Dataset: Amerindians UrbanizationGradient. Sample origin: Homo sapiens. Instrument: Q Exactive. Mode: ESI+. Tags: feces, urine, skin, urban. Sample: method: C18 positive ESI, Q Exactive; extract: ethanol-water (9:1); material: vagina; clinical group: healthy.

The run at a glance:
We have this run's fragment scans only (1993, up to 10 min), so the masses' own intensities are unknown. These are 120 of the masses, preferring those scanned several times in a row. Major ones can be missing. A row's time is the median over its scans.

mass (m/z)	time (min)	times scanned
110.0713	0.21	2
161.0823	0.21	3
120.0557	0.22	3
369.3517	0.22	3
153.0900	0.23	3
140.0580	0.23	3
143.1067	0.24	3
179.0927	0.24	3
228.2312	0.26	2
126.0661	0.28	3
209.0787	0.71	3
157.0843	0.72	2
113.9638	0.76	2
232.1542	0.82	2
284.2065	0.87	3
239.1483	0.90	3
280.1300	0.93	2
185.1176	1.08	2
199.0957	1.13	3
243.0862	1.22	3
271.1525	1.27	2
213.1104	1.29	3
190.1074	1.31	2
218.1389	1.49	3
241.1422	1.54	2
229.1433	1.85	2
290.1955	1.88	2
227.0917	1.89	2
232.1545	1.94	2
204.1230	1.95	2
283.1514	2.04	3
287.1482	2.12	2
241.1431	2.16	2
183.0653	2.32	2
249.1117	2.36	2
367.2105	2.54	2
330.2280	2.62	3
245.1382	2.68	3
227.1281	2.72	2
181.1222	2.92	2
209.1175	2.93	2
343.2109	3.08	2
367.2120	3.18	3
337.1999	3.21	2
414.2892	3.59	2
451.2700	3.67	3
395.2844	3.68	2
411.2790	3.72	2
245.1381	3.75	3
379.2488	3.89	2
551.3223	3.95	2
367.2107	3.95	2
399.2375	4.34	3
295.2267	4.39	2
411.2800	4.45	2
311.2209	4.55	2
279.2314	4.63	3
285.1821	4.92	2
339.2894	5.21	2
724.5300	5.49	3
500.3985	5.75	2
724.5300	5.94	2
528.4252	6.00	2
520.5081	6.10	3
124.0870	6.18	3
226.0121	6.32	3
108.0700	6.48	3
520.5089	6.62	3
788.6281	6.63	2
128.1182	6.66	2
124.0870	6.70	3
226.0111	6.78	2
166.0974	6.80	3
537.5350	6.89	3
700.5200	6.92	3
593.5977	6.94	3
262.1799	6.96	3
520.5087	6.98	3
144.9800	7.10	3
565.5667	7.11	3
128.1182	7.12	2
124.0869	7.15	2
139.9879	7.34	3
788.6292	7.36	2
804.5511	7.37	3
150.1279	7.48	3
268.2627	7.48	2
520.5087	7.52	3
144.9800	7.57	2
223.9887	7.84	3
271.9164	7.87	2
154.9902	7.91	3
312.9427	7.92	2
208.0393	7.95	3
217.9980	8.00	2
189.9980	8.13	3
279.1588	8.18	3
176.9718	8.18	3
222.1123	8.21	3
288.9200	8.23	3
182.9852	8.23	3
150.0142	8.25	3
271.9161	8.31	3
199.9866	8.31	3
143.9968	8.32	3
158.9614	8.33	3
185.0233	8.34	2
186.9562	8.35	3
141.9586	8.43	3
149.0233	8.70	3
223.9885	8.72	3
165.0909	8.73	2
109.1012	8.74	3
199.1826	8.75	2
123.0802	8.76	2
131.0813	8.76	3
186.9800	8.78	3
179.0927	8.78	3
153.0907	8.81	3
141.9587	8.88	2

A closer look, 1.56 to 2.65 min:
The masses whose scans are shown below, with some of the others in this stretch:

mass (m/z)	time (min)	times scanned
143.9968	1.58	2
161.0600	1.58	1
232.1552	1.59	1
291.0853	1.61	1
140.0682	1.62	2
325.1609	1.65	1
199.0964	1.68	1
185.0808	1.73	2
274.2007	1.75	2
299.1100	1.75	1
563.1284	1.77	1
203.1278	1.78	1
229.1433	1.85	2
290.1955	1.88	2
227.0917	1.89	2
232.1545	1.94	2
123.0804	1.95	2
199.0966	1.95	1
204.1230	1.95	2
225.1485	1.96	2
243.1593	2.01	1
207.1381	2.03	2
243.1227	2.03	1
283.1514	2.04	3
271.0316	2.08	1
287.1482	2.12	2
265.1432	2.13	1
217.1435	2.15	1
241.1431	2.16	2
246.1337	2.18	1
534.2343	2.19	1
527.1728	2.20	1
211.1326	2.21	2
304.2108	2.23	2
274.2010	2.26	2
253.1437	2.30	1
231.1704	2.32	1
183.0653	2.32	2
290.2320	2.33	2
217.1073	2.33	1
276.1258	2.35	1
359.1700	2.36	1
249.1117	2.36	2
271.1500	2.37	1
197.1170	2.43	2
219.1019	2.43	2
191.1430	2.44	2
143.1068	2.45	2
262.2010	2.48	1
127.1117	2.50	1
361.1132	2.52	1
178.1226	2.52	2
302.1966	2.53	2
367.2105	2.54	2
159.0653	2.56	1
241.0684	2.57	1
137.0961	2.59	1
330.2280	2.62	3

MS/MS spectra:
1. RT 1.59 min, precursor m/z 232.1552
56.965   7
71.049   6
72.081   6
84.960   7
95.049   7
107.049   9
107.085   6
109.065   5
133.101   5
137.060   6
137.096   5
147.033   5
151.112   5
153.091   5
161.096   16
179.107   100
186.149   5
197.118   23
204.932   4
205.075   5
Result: C11H22NO4+; most likely C11H18O4 as [M+NH4]+. No structure assigned.
Peak formulas, by exact mass:
- 197.118 C11H17O3+
- 186.149 C10H20NO2+
- 179.107 C11H15O2+
- 161.096 C11H13O+
- 153.091 C9H13O2+
- 151.112 C10H15O+
- 137.096 C9H13O+
- 137.060 C8H9O2+
- 109.065 C7H9O+
- 107.085 C8H11+
- 107.049 C7H7O+
- 95.049 C6H7O+
- 71.049 C4H7O+

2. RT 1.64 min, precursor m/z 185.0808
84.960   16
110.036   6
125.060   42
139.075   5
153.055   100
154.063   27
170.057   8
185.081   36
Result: [M+H]+ of 3,4,5-Trimethoxyphenol (C9H12O4); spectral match. COc1cc(O)cc(OC)c1OC.
Peak formulas, by exact mass:
- 185.081 C9H13O4+ (precursor)
- 154.063 C8H10O3+•
- 153.055 C8H9O3+
- 125.060 C7H9O2+

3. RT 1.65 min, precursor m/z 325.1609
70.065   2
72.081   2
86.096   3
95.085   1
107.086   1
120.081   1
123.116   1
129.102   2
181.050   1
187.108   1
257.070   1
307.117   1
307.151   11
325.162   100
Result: Ion C12H25N2O8+; neutral C12H24N2O8, RDBE 2; structure open.
Peak formulas, by exact mass:
- 325.162 C12H25N2O8+ (precursor)
- 307.151 C12H23N2O7+
- 187.108 C8H15N2O3+
- 181.050 C9H9O4+
- 129.102 C6H13N2O+
- 123.116 C9H15+
- 120.081 C8H10N+
- 107.086 C8H11+
- 95.085 C7H11+
- 86.096 C5H12N+
- 72.081 C4H10N+
- 70.065 C4H8N+

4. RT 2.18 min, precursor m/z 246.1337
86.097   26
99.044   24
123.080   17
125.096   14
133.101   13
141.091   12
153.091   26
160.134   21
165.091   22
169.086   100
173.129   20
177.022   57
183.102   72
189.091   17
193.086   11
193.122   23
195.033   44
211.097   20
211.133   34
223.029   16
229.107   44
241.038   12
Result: Composition C11H20NO5+; not identified further.
Peak formulas, by exact mass:
- 229.107 C11H17O5+
- 211.097 C11H15O4+
- 193.086 C11H13O3+
- 183.102 C10H15O3+
- 169.086 C9H13O3+
- 165.091 C10H13O2+
- 160.134 C8H18NO2+
- 153.091 C9H13O2+
- 141.091 C8H13O2+
- 99.044 C5H7O2+

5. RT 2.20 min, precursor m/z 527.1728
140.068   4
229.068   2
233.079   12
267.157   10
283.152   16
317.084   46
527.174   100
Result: C22H32NaO13+; most likely C22H32O13 as [M+Na]+. No structure assigned.
Peak formulas, by exact mass:
- 527.174 C22H32NaO13+ (precursor)
- 317.084 C11H18NaO9+
- 283.152 C13H24NaO5+
- 267.157 C13H24NaO4+
- 233.079 C11H14NaO4+
- 229.068 C8H14NaO6+

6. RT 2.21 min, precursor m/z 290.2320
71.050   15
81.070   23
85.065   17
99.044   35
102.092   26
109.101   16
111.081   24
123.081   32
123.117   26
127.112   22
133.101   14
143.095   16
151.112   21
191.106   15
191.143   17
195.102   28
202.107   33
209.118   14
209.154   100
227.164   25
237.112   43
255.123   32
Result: Best ion formula, uncertain: C15H32NO4+.
Peak formulas, by exact mass:
- 227.164 C13H23O3+
- 209.154 C13H21O2+
- 191.143 C13H19O+
- 151.112 C10H15O+
- 127.112 C8H15O+
- 123.117 C9H15+
- 111.081 C7H11O+
- 109.101 C8H13+
- 99.044 C5H7O2+
- 85.065 C5H9O+
- 81.070 C6H9+
- 71.050 C4H7O+

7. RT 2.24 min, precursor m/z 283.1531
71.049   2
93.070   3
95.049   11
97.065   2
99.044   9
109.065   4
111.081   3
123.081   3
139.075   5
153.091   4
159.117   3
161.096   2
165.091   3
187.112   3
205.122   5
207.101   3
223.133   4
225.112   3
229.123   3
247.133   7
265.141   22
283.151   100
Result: Losses from the precursor: 2 H2O to 247.133, 3 H2O to 229.123, C2H4O2 to 223.133. By mass alone: 159.117 C12H15+, 93.070 C7H9+, 71.049 C4H7O+.

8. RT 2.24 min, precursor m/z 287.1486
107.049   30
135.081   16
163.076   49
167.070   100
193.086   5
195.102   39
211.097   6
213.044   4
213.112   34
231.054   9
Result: C14H23O6+; most likely C14H22O6 as [M+H]+. No structure assigned.
Chance of each structure for C14H22O6 [M+H]+:
- 14% COc1cc(CCCO)cc(OC)c1OC(CO)CO
- 86% none of these
Peak formulas, by exact mass:
- 213.112 C11H17O4+
- 211.097 C11H15O4+
- 195.102 C11H15O3+
- 193.086 C11H13O3+
- 167.070 C9H11O3+
- 135.081 C9H11O+
- 107.049 C7H7O+

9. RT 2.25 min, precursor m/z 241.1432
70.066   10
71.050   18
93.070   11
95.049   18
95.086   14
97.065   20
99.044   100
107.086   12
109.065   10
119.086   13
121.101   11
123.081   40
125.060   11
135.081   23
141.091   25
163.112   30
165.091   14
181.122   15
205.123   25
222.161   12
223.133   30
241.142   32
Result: Formula C13H20O4 ([M+H]+), rings plus double bonds: 4. No structure assigned.
Peak formulas, by exact mass:
- 241.142 C13H21O4+ (precursor)
- 223.133 C13H19O3+
- 205.123 C13H17O2+
- 181.122 C11H17O2+
- 165.091 C10H13O2+
- 163.112 C11H15O+
- 141.091 C8H13O2+
- 135.081 C9H11O+
- 125.060 C7H9O2+
- 119.086 C9H11+
- 109.065 C7H9O+
- 107.086 C8H11+
- 99.044 C5H7O2+
- 97.065 C6H9O+
- 95.086 C7H11+
- 95.049 C6H7O+
- 93.070 C7H9+
- 71.050 C4H7O+

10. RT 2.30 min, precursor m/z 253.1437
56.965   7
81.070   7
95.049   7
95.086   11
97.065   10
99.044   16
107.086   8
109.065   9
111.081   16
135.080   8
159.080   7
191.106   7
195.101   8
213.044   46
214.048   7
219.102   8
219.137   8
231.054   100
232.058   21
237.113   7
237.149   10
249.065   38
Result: Composition C14H21O4+; not identified further. This scan alone may not settle the call. Much of the strong signal is not assigned to this ion.

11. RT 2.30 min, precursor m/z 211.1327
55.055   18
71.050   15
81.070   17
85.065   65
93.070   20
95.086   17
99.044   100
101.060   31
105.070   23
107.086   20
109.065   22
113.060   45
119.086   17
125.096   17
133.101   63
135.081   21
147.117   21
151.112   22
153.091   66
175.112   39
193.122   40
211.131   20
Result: Composition C12H19O3+; not identified further.
Peak formulas, by exact mass:
- 211.131 C12H19O3+ (precursor)
- 193.122 C12H17O2+
- 175.112 C12H15O+
- 153.091 C9H13O2+
- 151.112 C10H15O+
- 147.117 C11H15+
- 135.081 C9H11O+
- 119.086 C9H11+
- 113.060 C6H9O2+
- 109.065 C7H9O+
- 107.086 C8H11+
- 105.070 C8H9+
- 101.060 C5H9O2+
- 99.044 C5H7O2+
- 95.086 C7H11+
- 93.070 C7H9+
- 85.065 C5H9O+
- 81.070 C6H9+
- 71.050 C4H7O+
- 55.055 C4H7+

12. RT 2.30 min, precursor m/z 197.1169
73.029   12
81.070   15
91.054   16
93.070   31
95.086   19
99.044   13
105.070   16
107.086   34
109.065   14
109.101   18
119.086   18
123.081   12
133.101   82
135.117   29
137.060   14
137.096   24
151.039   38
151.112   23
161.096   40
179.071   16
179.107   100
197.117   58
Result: [M+H]+ of C11H16O3, probably Loliolide, CC1(C)CC(O)CC2(C)OC(=O)C=C12.
Chance of each structure for C11H16O3 [M+H]+:
- 81% Loliolide, CC1(C)CC(O)CC2(C)OC(=O)C=C12
- 19% none of these
Peak formulas, by exact mass:
- 197.117 C11H17O3+ (precursor)
- 179.107 C11H15O2+
- 161.096 C11H13O+
- 151.112 C10H15O+
- 137.096 C9H13O+
- 137.060 C8H9O2+
- 135.117 C10H15+
- 119.086 C9H11+
- 109.101 C8H13+
- 109.065 C7H9O+
- 107.086 C8H11+
- 105.070 C8H9+
- 99.044 C5H7O2+
- 95.086 C7H11+
- 93.070 C7H9+
- 91.054 C7H7+
- 81.070 C6H9+
- 73.029 C3H5O2+

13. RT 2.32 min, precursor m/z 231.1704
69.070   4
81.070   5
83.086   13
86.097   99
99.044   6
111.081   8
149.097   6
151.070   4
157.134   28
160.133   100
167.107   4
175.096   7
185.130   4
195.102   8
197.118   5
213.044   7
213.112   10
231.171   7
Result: C11H23N2O3+; most likely C11H22N2O3 as [M+H]+. No structure assigned. Likely class: Carboxylic acids and derivatives.
Peak formulas, by exact mass:
- 231.171 C11H23N2O3+ (precursor)
- 167.107 C10H15O2+
- 160.133 C8H18NO2+
- 157.134 C8H17N2O+
- 149.097 C10H13O+
- 111.081 C7H11O+
- 99.044 C5H7O2+
- 86.097 C5H12N+
- 83.086 C6H11+
- 81.070 C6H9+
- 69.070 C5H9+

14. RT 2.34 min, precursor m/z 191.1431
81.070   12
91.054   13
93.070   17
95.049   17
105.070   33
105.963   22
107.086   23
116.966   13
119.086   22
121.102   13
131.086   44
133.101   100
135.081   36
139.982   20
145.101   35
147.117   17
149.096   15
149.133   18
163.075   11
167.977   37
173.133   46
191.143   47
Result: Composition C13H19O+; not identified further.
Peak formulas, by exact mass:
- 191.143 C13H19O+ (precursor)
- 173.133 C13H17+
- 149.133 C11H17+
- 149.096 C10H13O+
- 147.117 C11H15+
- 145.101 C11H13+
- 135.081 C9H11O+
- 131.086 C10H11+
- 119.086 C9H11+
- 107.086 C8H11+
- 105.070 C8H9+
- 95.049 C6H7O+
- 93.070 C7H9+
- 91.054 C7H7+
- 81.070 C6H9+

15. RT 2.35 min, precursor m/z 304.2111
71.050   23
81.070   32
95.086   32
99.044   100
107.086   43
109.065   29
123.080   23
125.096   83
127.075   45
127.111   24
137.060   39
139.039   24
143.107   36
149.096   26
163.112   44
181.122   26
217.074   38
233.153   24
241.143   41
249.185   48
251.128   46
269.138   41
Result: A weak lead: CAR 8:0;O, C15H29NO5, [M+H]+. This scan alone may not settle the call.
Peak formulas, by exact mass:
- 241.143 C13H21O4+
- 233.153 C15H21O2+
- 163.112 C11H15O+
- 149.096 C10H13O+
- 143.107 C8H15O2+
- 139.039 C7H7O3+
- 137.060 C8H9O2+
- 127.111 C8H15O+
- 127.075 C7H11O2+
- 109.065 C7H9O+
- 107.086 C8H11+
- 99.044 C5H7O2+
- 95.086 C7H11+
- 81.070 C6H9+
- 71.050 C4H7O+

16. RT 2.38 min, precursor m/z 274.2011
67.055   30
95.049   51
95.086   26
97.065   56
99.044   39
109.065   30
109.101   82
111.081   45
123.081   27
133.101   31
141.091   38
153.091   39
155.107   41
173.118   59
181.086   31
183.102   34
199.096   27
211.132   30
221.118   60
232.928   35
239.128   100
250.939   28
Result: Best ion formula, uncertain: C14H28NO4+.
Peak formulas, by exact mass:
- 211.132 C12H19O3+
- 173.118 C9H17O3+
- 155.107 C9H15O2+
- 141.091 C8H13O2+
- 111.081 C7H11O+
- 109.101 C8H13+
- 109.065 C7H9O+
- 99.044 C5H7O2+
- 97.065 C6H9O+
- 95.086 C7H11+
- 95.049 C6H7O+
- 67.055 C5H7+

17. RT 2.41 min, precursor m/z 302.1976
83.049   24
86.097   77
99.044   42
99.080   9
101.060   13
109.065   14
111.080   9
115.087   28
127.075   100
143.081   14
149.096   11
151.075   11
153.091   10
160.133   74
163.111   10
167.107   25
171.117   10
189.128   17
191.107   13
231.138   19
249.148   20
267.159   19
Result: Best ion formula, uncertain: C15H28NO5+. This scan alone may not settle the call.
Peak formulas, by exact mass:
- 267.159 C15H23O4+
- 249.148 C15H21O3+
- 231.138 C15H19O2+
- 191.107 C12H15O2+
- 189.128 C13H17O+
- 171.117 C13H15+
- 167.107 C10H15O2+
- 163.111 C11H15O+
- 160.133 C8H18NO2+
- 153.091 C9H13O2+
- 151.075 C9H11O2+
- 149.096 C10H13O+
- 127.075 C7H11O2+
- 111.080 C7H11O+
- 109.065 C7H9O+
- 101.060 C5H9O2+
- 99.080 C6H11O+
- 99.044 C5H7O2+
- 86.097 C5H12N+
- 83.049 C5H7O+

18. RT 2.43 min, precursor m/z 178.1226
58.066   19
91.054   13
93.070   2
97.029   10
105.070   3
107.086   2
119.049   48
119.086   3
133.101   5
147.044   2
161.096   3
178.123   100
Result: Composition C11H16NO+; not identified further.
Chance of each structure for C11H16NO [M]+:
- 16% (2-formylphenyl)methyl-trimethylazanium, C[N+](C)(C)Cc1ccccc1C=O
- 9% trimethyl(phenacyl)azanium, C[N+](C)(C)CC(=O)c1ccccc1
- 6% (3-formylphenyl)methyl-trimethylazanium, C[N+](C)(C)Cc1cccc(C=O)c1
- 69% none of these
Peak formulas, by exact mass:
- 178.123 C11H16NO+ (precursor)
- 161.096 C11H13O+
- 119.086 C9H11+
- 119.049 C8H7O+
- 107.086 C8H11+
- 105.070 C8H9+
- 93.070 C7H9+
- 91.054 C7H7+
- 58.066 C3H8N+

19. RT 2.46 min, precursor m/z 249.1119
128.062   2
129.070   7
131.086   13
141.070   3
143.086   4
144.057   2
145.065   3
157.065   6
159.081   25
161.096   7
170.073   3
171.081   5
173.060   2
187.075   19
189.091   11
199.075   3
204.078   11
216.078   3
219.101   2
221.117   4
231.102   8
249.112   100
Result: Composition C14H17O4+; not identified further.
Peak formulas, by exact mass:
- 249.112 C14H17O4+ (precursor)
- 231.102 C14H15O3+
- 221.117 C13H17O3+
- 219.101 C13H15O3+
- 216.078 C13H12O3+•
- 204.078 C12H12O3+•
- 199.075 C13H11O2+
- 189.091 C12H13O2+
- 187.075 C12H11O2+
- 173.060 C11H9O2+
- 171.081 C12H11O+
- 170.073 C12H10O+•
- 161.096 C11H13O+
- 159.081 C11H11O+
- 157.065 C11H9O+
- 145.065 C10H9O+
- 143.086 C11H11+
- 141.070 C11H9+
- 131.086 C10H11+
- 129.070 C10H9+

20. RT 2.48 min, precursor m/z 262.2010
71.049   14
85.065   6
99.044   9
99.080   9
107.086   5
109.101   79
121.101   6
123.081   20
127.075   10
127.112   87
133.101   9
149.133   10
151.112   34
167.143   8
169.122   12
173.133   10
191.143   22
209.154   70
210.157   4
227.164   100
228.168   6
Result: C13H28NO4+; most likely C13H24O4 as [M+NH4]+. No structure assigned.
Chance of each structure for C13H24O4 [M+NH4]+:
- 11% CC(=O)CCC(O)C1(C)CCC(C(C)(C)O)O1
- 89% none of these
Peak formulas, by exact mass:
- 227.164 C13H23O3+
- 209.154 C13H21O2+
- 191.143 C13H19O+
- 173.133 C13H17+
- 169.122 C10H17O2+
- 167.143 C11H19O+
- 151.112 C10H15O+
- 149.133 C11H17+
- 127.112 C8H15O+
- 127.075 C7H11O2+
- 109.101 C8H13+
- 107.086 C8H11+
- 99.080 C6H11O+
- 99.044 C5H7O2+
- 85.065 C5H9O+
- 71.049 C4H7O+

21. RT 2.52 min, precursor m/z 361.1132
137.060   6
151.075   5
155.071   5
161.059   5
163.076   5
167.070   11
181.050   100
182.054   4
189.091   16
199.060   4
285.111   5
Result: C15H21O10+; most likely C15H20O10 as [M+H]+. No structure assigned.
Chance of each structure for C15H20O10 [M+H]+:
- 29% COc1cc(C(=O)OCC2OC(O)C(O)C(O)C2O)cc(OC)c1O
- 3% Benzoic acid + 1O, 2MeO, O-Hex, COc1cc(C(=O)OC2OC(CO)C(O)C(O)C2O)cc(OC)c1O
- 3% syringoylglucose, COc1cc(C(=O)C(=O)C(O)C(O)C(O)C(O)CO)cc(OC)c1O
- 65% none of these
Peak formulas, by exact mass:
- 199.060 C9H11O5+
- 189.091 C12H13O2+
- 181.050 C9H9O4+
- 167.070 C9H11O3+
- 163.076 C10H11O2+
- 161.059 C10H9O2+
- 155.071 C8H11O3+
- 151.075 C9H11O2+
- 137.060 C8H9O2+

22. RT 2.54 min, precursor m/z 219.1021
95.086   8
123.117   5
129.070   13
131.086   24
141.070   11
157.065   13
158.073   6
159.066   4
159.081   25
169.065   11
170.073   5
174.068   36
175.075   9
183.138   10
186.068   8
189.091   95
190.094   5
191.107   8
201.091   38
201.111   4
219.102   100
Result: Composition C13H15O3+; not identified further.
Peak formulas, by exact mass:
- 219.102 C13H15O3+ (precursor)
- 201.091 C13H13O2+
- 191.107 C12H15O2+
- 189.091 C12H13O2+
- 175.075 C11H11O2+
- 174.068 C11H10O2+•
- 169.065 C12H9O+
- 159.081 C11H11O+
- 157.065 C11H9O+
- 141.070 C11H9+
- 131.086 C10H11+
- 129.070 C10H9+
- 95.086 C7H11+

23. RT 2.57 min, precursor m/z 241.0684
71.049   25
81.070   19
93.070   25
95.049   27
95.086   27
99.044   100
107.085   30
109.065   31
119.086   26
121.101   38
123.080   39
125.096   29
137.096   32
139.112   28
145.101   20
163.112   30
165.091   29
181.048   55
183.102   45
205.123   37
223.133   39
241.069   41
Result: C9H14NaO6+; most likely C9H14O6 as [M+Na]+. No structure assigned.
Peak formulas, by exact mass:
- 241.069 C9H14NaO6+ (precursor)
- 181.048 C7H10NaO4+
- 109.065 C7H9O+
- 99.044 C5H7O2+
- 95.086 C7H11+
- 95.049 C6H7O+
- 93.070 C7H9+
- 81.070 C6H9+
- 71.049 C4H7O+

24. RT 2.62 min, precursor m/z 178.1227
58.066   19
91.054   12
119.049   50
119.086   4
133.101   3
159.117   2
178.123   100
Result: Composition C11H16NO+; not identified further.
Chance of each structure for C11H16NO [M]+:
- 16% (2-formylphenyl)methyl-trimethylazanium, C[N+](C)(C)Cc1ccccc1C=O
- 9% trimethyl(phenacyl)azanium, C[N+](C)(C)CC(=O)c1ccccc1
- 6% (3-formylphenyl)methyl-trimethylazanium, C[N+](C)(C)Cc1cccc(C=O)c1
- 69% none of these
Peak formulas, by exact mass:
- 178.123 C11H16NO+ (precursor)
- 119.086 C9H11+
- 119.049 C8H7O+
- 91.054 C7H7+
- 58.066 C3H8N+

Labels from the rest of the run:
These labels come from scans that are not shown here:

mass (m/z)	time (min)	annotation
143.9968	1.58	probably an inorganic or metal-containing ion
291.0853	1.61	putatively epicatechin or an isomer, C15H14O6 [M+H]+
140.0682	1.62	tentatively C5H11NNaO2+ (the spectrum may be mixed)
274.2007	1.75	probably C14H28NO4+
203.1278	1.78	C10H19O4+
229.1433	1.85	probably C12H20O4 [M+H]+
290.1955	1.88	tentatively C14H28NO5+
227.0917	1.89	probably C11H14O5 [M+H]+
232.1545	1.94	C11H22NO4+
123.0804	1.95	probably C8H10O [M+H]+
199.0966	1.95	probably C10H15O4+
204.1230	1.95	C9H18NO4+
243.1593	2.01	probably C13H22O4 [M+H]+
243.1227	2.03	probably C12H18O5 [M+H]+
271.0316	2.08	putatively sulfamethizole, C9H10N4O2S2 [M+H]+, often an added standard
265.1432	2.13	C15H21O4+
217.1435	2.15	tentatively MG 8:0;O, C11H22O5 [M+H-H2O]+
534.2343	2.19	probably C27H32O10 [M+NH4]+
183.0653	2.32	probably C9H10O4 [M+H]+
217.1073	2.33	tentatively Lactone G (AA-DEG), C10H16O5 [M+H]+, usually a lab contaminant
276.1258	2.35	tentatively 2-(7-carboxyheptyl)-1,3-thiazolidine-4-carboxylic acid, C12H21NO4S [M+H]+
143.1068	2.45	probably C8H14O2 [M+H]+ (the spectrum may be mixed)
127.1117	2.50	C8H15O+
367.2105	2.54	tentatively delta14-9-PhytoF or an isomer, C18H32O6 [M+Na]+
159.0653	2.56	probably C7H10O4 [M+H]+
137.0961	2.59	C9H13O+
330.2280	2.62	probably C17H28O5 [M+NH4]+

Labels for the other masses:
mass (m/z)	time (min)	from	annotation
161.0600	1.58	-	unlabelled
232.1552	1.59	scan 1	probably C11H18O4 [M+NH4]+
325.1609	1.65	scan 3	C12H25N2O8+
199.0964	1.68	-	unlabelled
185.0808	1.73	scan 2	putatively 3,4,5-Trimethoxyphenol, C9H12O4 [M+H]+
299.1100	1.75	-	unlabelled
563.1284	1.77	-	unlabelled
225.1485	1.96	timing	probably [M+H-H2O]+ of the molecule that gives 243.1593 (C13H22O4)
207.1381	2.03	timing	probably [M+H-2H2O]+ of the molecule that gives 243.1593 (C13H22O4)
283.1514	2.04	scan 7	unlabelled
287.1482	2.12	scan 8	probably C14H22O6 [M+H]+
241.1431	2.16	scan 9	probably C13H20O4 [M+H]+
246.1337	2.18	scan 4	C11H20NO5+
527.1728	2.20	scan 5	probably C22H32O13 [M+Na]+
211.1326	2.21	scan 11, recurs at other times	C12H19O3+ (perhaps background, or a peak's tail)
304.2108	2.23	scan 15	tentatively CAR 8:0;O, C15H29NO5 [M+H]+
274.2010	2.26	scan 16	tentatively C14H28NO4+
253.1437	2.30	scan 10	probably C14H21O4+ (the spectrum may be mixed)
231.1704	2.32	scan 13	probably C11H22N2O3 [M+H]+
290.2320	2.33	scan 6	tentatively C15H32NO4+
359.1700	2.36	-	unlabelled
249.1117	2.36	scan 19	C14H17O4+
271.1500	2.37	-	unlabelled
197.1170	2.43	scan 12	likely Loliolide, C11H16O3 [M+H]+
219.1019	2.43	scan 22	C13H15O3+
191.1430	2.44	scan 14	C13H19O+
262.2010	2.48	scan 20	probably C13H24O4 [M+NH4]+
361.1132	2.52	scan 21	probably C15H20O10 [M+H]+
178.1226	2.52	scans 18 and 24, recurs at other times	C11H16NO+ (perhaps background, or a peak's tail)
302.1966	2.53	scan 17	tentatively C15H28NO5+
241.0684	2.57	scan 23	probably C9H14O6 [M+Na]+

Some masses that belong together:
- At 2.01 min, 3 masses probably come from one molecule, C13H22O4: 243.1593 [M+H]+, 225.1485 [M+H-H2O]+ and 207.1381 [M+H-2H2O]+.